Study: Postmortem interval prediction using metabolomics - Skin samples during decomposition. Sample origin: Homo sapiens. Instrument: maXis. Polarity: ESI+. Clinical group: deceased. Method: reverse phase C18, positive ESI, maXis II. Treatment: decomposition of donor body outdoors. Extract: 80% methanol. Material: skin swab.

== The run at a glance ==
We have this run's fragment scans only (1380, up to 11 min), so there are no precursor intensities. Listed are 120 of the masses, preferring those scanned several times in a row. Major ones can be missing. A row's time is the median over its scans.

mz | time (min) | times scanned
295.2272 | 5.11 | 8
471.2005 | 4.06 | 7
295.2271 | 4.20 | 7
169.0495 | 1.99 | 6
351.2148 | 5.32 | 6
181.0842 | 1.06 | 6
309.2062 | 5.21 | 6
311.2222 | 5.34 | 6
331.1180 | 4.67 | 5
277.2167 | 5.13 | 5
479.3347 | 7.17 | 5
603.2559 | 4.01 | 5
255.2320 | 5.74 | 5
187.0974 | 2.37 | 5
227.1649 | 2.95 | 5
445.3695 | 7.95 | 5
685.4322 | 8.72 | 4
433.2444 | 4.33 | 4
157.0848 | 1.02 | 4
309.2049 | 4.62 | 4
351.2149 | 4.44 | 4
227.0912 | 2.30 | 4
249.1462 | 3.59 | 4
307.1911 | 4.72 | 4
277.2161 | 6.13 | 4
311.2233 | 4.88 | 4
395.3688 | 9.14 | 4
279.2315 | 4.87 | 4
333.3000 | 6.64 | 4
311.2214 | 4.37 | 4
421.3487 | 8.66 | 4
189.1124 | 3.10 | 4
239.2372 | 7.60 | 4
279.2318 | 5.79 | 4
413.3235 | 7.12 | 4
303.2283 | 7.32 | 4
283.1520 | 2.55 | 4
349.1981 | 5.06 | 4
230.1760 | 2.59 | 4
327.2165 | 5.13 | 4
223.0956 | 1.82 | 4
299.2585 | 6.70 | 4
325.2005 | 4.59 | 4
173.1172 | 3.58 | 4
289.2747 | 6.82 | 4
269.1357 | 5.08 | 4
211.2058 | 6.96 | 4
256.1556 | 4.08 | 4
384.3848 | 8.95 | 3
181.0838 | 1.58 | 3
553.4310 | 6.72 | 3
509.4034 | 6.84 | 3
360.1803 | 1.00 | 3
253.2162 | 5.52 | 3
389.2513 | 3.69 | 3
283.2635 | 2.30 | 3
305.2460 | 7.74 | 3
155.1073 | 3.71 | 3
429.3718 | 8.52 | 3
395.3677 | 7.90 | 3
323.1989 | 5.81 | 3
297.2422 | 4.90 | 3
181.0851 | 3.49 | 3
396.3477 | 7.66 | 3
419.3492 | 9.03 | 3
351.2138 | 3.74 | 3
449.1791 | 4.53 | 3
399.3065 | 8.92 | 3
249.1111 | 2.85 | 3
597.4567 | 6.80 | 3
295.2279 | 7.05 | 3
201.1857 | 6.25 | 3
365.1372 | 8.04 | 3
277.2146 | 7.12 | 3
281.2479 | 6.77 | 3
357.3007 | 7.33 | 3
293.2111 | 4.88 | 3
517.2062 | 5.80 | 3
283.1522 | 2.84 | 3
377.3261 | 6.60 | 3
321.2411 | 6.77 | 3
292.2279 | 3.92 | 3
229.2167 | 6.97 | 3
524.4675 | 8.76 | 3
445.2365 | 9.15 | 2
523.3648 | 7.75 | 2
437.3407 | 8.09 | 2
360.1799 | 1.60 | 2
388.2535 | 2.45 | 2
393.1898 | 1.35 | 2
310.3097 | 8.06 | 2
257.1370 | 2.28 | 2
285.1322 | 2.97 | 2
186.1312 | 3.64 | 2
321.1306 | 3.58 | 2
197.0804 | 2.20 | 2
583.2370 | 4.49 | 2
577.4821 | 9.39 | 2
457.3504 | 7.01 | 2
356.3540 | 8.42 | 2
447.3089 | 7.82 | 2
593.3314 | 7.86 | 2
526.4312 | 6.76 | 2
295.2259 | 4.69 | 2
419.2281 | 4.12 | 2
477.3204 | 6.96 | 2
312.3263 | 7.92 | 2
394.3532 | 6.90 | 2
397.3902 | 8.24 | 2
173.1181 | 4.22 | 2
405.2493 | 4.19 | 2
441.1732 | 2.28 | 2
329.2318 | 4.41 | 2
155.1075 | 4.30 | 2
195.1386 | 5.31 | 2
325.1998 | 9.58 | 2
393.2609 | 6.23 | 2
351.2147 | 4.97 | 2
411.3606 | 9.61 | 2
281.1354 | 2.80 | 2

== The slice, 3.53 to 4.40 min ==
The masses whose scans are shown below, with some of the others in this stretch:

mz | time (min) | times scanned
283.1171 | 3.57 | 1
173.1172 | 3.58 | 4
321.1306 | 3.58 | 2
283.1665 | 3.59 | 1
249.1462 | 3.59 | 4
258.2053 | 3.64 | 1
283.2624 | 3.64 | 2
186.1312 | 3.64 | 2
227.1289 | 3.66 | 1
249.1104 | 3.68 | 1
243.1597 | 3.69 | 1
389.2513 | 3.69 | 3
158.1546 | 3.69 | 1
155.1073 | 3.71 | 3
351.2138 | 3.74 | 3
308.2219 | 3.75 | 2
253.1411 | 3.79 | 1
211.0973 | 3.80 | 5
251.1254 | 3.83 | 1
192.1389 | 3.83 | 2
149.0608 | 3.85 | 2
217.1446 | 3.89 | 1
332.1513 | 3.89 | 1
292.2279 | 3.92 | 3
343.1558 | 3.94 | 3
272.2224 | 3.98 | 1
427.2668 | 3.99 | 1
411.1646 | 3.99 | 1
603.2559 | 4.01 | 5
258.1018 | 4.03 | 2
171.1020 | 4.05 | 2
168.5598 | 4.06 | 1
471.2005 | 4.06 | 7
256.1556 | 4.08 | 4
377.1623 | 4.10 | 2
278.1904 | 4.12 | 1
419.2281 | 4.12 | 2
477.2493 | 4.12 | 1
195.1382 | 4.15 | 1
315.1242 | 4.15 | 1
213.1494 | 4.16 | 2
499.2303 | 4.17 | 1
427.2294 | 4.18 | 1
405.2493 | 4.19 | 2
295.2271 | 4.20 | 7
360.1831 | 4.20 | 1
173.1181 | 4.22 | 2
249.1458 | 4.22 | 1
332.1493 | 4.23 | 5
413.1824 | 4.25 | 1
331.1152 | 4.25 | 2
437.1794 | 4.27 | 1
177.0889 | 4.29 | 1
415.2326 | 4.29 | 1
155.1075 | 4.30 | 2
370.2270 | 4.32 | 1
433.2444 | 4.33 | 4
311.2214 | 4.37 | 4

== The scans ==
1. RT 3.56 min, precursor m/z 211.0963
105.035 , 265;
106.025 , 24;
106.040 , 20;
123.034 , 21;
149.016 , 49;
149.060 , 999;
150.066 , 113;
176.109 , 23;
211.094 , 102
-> [M+H]+ of C11H14O4, probably 2-(2-Hydroxyethoxy)ethyl benzoate, O=C(OCCOCCO)c1ccccc1. Likely class: Benzene and substituted derivatives. A better scan would help confirm this.
Chance of each structure for C11H14O4 [M+H]+:
  2-(2-Hydroxyethoxy)ethyl benzoate, O=C(OCCOCCO)c1ccccc1 74%
  none of these 26%
Peak formulas, by exact mass:
  149.060 C9H9O2+ (*CCOC(=O)c1ccccc1)
  211.094 precursor

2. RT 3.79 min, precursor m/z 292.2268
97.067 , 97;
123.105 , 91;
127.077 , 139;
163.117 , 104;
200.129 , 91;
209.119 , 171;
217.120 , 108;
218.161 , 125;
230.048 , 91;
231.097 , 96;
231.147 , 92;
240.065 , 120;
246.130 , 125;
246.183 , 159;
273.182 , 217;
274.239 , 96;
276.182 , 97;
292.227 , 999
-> Ion formula probably C18H30NO2+.

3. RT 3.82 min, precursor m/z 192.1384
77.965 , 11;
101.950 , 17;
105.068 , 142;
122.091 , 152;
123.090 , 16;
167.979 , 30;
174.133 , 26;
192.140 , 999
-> Ion formula C12H18NO+; adduct and structure open. A better scan would help confirm this.

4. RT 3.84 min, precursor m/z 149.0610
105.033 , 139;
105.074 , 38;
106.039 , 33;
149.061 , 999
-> Ion C9H9O2+, likely [M+H]+ of C9H8O2; structure open. A better scan would help confirm this.
Chance of each structure for C9H8O2 [M+H]+:
  Cinnamic acid, O=C(O)C=Cc1ccccc1 26%
  Vinyl benzoate, C=COC(=O)c1ccccc1 6%
  none of these 68%
Peak formulas, by exact mass:
  105.033 C7H5O+ (loss of C2H4O)
  149.061 precursor

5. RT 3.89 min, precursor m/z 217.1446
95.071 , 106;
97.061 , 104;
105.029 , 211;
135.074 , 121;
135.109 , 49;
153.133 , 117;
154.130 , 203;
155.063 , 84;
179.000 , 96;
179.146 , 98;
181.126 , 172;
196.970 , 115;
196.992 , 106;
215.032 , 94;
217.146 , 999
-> Ion formula C11H21O4+; adduct and structure open. A better scan would help confirm this.

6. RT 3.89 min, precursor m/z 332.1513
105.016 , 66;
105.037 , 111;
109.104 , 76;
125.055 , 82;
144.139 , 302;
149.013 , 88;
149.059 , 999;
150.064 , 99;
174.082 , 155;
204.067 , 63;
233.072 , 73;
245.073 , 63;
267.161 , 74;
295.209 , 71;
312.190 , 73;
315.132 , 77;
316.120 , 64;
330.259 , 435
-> Ion formula probably C18H22NO5+. A better scan would help confirm this.

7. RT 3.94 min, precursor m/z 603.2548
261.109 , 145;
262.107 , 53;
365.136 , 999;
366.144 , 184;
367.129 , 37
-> Candidate ion formulas, none certain: C28H44O12P+ 0.11.

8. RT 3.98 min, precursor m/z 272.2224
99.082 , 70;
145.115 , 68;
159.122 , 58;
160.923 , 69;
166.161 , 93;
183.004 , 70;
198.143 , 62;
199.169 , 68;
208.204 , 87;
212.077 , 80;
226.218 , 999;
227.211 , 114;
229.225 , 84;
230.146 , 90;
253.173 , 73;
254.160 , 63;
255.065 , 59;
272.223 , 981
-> Tentatively 1-decyl-4-hydroxypyrrolidine-2-carboxylic acid, CCCCCCCCCCN1CC(O)CC1C(=O)O or a related isomer (C15H29NO3, [M+H]+).
Peak formulas, by exact mass:
  199.169 C12H23O2+ (loss of C3H7NO)
  208.204 C14H26N+ (loss of CH2O2 + H2O)
  226.218 C14H28NO+ (loss of CH2O2)
  272.223 precursor

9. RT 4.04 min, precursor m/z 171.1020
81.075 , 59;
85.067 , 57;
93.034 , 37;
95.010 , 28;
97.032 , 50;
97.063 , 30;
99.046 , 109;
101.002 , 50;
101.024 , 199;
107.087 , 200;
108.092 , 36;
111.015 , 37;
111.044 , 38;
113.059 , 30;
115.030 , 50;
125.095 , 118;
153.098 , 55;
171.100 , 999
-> Ion formula probably C9H15O3+.

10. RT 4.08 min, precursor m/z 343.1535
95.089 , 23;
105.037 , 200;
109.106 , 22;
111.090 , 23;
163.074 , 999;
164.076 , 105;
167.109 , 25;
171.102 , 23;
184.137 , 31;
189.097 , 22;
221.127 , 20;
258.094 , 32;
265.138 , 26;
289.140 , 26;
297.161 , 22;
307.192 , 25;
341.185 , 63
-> Tentatively Di(propylene glycol) dibenzoate, CC(COCC(C)OC(=O)c1ccccc1)OC(=O)c1ccccc1 or a related isomer (C20H22O5, [M+H]+). A better scan would help confirm this.
Chance of each structure for C20H22O5 [M+H]+:
  Di(propylene glycol) dibenzoate, CC(COCC(C)OC(=O)c1ccccc1)OC(=O)c1ccccc1 47%
  2-(2-benzoyloxypropoxy)propyl benzoate, CC(COC(=O)c1ccccc1)OCC(C)OC(=O)c1ccccc1 7%
  3-(3-benzoyloxypropoxy)propyl benzoate, O=C(OCCCOCCCOC(=O)c1ccccc1)c1ccccc1 5%
  none of these 41%
Peak formulas, by exact mass:
  163.074 C10H11O2+ (loss of C10H12O3)

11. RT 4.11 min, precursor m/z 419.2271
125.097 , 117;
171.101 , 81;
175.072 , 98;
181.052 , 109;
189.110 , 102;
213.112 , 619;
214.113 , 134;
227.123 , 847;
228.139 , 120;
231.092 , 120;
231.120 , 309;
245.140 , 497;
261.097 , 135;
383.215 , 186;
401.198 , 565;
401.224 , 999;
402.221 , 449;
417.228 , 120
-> Ion formula C20H35O9+; adduct and structure open. A better scan would help confirm this. Much of the strong signal is not assigned to this ion.

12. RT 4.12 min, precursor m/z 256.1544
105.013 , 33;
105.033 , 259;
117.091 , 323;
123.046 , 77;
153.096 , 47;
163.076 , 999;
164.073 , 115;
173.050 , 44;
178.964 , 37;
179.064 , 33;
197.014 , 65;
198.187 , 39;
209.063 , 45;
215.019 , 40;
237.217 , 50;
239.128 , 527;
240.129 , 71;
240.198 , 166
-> Ion C13H22NO4+, likely [M+NH4]+ of C13H18O4; structure open. Likely class: Benzene and substituted derivatives. A better scan would help confirm this.
Peak formulas, by exact mass:
  105.033 C7H5O+
  117.091 C6H13O2+ (loss of C7H9NO2)
  163.076 C10H11O2+
  239.128 C13H19O4+ (loss of NH3)

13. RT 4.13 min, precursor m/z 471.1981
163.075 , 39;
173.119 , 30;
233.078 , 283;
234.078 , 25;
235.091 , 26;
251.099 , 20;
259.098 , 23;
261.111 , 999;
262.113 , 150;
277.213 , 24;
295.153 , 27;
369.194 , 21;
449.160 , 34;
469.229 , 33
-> Ion C24H32NaO8+, likely [M+Na]+ of C24H32O8; structure open.

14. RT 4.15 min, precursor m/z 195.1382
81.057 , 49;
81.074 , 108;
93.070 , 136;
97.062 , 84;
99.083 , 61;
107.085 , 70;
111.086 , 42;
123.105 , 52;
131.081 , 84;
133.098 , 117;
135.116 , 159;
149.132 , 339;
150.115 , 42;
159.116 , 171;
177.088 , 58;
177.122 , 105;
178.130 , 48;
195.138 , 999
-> Ion formula C12H19O2+; adduct and structure open. A better scan would help confirm this.

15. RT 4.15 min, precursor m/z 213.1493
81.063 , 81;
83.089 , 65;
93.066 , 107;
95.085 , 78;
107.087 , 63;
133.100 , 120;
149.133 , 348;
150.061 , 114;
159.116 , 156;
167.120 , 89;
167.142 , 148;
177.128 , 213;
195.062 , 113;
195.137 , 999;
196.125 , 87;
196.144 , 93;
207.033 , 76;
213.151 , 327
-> Ion C12H21O3+, likely [M+H]+ of C12H20O3; structure open.
Chance of each structure:
  Dodecanedioic acid, O=C(O)CCCCCCCCCCC(=O)O as [M+H-H2O]+ 17%
  oxacyclotridecane-2,9-dione, O=C1CCCCCCC(=O)OCCCC1 as [M+H]+ 5%
  none of these 78%
Peak formulas, by exact mass:
  95.085 C7H11+ (loss of C5H10O3)
  107.087 C8H11+ (loss of C4H10O3)
  133.100 C10H13+
  149.133 C11H17+ (loss of CH2O2 + H2O)
  159.116 C12H15+ (loss of 3 H2O)
  167.142 C11H19O+ (loss of CH2O2)
  177.128 C12H17O+ (loss of 2 H2O)
  195.137 C12H19O2+ (loss of H2O)

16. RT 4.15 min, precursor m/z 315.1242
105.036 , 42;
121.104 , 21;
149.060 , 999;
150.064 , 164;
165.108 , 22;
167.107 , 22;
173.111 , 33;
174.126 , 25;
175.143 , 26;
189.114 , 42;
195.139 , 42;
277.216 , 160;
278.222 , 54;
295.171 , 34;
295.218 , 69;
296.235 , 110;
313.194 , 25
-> Ion C18H19O5+, likely [M+H]+ of C18H18O5; structure open. A better scan would help confirm this.
Chance of each structure for C18H18O5 [M+H]+:
  Diethylene glycol dibenzoate, O=C(OCCOCCOC(=O)c1ccccc1)c1ccccc1 33%
  none of these 67%
Peak formulas, by exact mass:
  149.060 C9H9O2+ (loss of C9H10O3)

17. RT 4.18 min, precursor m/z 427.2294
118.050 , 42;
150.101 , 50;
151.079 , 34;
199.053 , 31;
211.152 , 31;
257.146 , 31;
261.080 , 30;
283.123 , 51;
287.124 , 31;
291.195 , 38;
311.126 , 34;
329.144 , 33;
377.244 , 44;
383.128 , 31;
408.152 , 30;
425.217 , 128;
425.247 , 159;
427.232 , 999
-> Ion formula C20H36NaO8+; adduct and structure open. Another ion of the same compound would help confirm this.

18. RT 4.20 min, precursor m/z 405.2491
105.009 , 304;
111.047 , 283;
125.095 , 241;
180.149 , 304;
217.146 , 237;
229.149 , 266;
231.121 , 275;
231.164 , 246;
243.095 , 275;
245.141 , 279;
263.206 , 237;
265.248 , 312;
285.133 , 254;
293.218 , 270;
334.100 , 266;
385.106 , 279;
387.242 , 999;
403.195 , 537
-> Ion formula C20H37O8+; adduct and structure open. A better scan would help confirm this. Much of the strong signal is not assigned to this ion.

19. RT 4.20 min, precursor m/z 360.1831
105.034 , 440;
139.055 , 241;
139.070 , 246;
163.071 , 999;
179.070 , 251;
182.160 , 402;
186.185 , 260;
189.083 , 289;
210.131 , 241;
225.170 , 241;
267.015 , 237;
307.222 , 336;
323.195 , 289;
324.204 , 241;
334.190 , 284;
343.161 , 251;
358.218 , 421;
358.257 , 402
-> Ion formula probably C20H26NO5+. A better scan would help confirm this. Much of the strong signal is not assigned to this ion.

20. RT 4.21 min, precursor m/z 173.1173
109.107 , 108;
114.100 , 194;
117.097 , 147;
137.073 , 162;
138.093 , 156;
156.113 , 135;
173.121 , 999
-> Ion formula probably C9H17O3+. A better scan would help confirm this.

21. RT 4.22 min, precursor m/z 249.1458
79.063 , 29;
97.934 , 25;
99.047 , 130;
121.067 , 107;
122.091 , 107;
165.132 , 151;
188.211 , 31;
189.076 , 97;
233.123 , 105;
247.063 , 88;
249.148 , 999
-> Ion formula C13H22NaO3+; adduct and structure open. Another ion of the same compound would help confirm this.

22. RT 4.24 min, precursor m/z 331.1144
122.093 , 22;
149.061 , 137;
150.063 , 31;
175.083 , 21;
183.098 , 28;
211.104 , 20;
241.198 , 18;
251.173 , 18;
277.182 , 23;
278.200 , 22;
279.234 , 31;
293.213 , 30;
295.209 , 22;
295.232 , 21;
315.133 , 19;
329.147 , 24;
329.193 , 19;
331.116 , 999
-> Ion formula probably C18H19O6+. A better scan would help confirm this.

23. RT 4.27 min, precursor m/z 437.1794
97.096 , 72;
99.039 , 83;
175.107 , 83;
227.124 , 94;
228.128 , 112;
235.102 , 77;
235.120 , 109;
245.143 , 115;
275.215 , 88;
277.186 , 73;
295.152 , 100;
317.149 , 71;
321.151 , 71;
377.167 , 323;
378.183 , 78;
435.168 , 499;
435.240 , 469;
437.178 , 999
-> Ion formula probably C20H30NaO9+. A better scan would help confirm this. Much of the strong signal is not assigned to this ion.

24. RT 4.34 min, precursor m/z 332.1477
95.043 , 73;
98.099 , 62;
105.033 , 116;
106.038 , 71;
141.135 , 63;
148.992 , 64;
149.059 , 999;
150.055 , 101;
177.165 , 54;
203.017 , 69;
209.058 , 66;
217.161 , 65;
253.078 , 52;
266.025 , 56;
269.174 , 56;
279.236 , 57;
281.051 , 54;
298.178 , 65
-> Ion formula probably C18H22NO5+.
Chance of each structure for C18H18O5 [M+NH4]+:
  Diethylene glycol dibenzoate, O=C(OCCOCCOC(=O)c1ccccc1)c1ccccc1 17%
  none of these 83%
Peak formulas, by exact mass:
  105.033 C7H5O+
  149.059 C9H9O2+ (loss of C9H13NO3)
  150.055 C8H8NO2+ (loss of C10H14O3)
  217.161 C15H21O+ (loss of C3HNO4)

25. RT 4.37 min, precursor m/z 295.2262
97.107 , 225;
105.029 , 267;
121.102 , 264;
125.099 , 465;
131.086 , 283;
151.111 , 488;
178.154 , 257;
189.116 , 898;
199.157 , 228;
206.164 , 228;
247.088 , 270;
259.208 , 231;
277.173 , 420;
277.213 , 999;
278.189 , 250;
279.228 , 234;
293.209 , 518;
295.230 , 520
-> Ion formula probably C18H31O3+.

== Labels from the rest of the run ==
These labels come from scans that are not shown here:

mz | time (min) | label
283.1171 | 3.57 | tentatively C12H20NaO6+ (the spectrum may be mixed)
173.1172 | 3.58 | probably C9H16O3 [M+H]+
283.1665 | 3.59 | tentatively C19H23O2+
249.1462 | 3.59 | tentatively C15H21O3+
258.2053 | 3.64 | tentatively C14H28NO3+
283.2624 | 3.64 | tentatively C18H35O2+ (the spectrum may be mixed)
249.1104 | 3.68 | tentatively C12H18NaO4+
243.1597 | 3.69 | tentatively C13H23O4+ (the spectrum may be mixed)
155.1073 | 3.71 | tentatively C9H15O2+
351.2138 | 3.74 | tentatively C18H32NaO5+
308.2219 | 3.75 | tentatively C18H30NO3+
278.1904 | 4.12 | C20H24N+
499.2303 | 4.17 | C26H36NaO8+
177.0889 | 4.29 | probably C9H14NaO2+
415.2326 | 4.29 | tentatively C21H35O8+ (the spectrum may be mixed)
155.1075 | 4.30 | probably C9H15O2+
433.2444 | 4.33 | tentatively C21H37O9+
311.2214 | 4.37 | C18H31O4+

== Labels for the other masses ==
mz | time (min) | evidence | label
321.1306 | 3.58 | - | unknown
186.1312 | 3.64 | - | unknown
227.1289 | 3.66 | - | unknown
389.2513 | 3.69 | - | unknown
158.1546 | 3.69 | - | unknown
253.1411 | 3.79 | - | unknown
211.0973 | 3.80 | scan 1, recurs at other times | likely 2-(2-Hydroxyethoxy)ethyl benzoate, C11H14O4 [M+H]+, usually a lab contaminant (perhaps background, or a peak's tail)
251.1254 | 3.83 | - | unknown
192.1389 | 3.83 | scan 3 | probably C12H18NO+
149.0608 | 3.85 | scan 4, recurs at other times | probably C9H8O2 [M+H]+ (perhaps background, or a peak's tail)
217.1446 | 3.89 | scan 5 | probably C11H21O4+
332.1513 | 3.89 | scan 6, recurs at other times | tentatively C18H22NO5+ (perhaps background, or a peak's tail)
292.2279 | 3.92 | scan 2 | tentatively C18H30NO2+
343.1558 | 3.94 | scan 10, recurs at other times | tentatively Di(propylene glycol) dibenzoate or an isomer, C20H22O5 [M+H]+, usually a lab contaminant (perhaps background, or a peak's tail)
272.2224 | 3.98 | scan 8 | tentatively 1-decyl-4-hydroxypyrrolidine-2-carboxylic acid or an isomer, C15H29NO3 [M+H]+
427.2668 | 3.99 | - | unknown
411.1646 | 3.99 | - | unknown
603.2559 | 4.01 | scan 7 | unknown
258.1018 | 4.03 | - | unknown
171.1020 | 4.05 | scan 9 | tentatively C9H15O3+
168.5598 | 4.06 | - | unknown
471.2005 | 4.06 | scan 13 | probably C24H32O8 [M+Na]+
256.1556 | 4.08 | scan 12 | probably C13H18O4 [M+NH4]+
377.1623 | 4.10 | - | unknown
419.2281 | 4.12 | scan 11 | probably C20H35O9+ (the spectrum may be mixed)
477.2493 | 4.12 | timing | probably [2M+H]+ of the molecule that gives 256.1556 (C13H18O4)
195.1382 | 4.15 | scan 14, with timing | probably [M+H-H2O]+ of the molecule that gives 213.1494 (C12H20O3)
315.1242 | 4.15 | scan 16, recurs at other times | probably C18H18O5 [M+H]+ (perhaps background, or a peak's tail)
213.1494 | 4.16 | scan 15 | probably C12H20O3 [M+H]+
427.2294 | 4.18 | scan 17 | probably C20H36NaO8+
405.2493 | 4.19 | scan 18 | probably C20H37O8+ (the spectrum may be mixed)
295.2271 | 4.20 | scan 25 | tentatively C18H31O3+
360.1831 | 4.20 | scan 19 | tentatively C20H26NO5+ (the spectrum may be mixed)
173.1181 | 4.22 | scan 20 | tentatively C9H17O3+
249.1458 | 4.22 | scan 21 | probably C13H22NaO3+
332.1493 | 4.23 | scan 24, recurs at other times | tentatively C18H22NO5+ (perhaps background, or a peak's tail)
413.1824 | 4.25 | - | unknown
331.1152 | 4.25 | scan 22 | tentatively C18H19O6+
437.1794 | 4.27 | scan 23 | tentatively C20H30NaO9+ (the spectrum may be mixed)
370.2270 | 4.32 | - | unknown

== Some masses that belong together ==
- At 4.08 min, 2 masses probably come from one molecule, C13H18O4: 256.1556 [M+NH4]+ and 477.2493 [2M+H]+.
- At 4.16 min, 2 masses probably come from one molecule, C12H20O3: 213.1494 [M+H]+ and 195.1382 [M+H-H2O]+.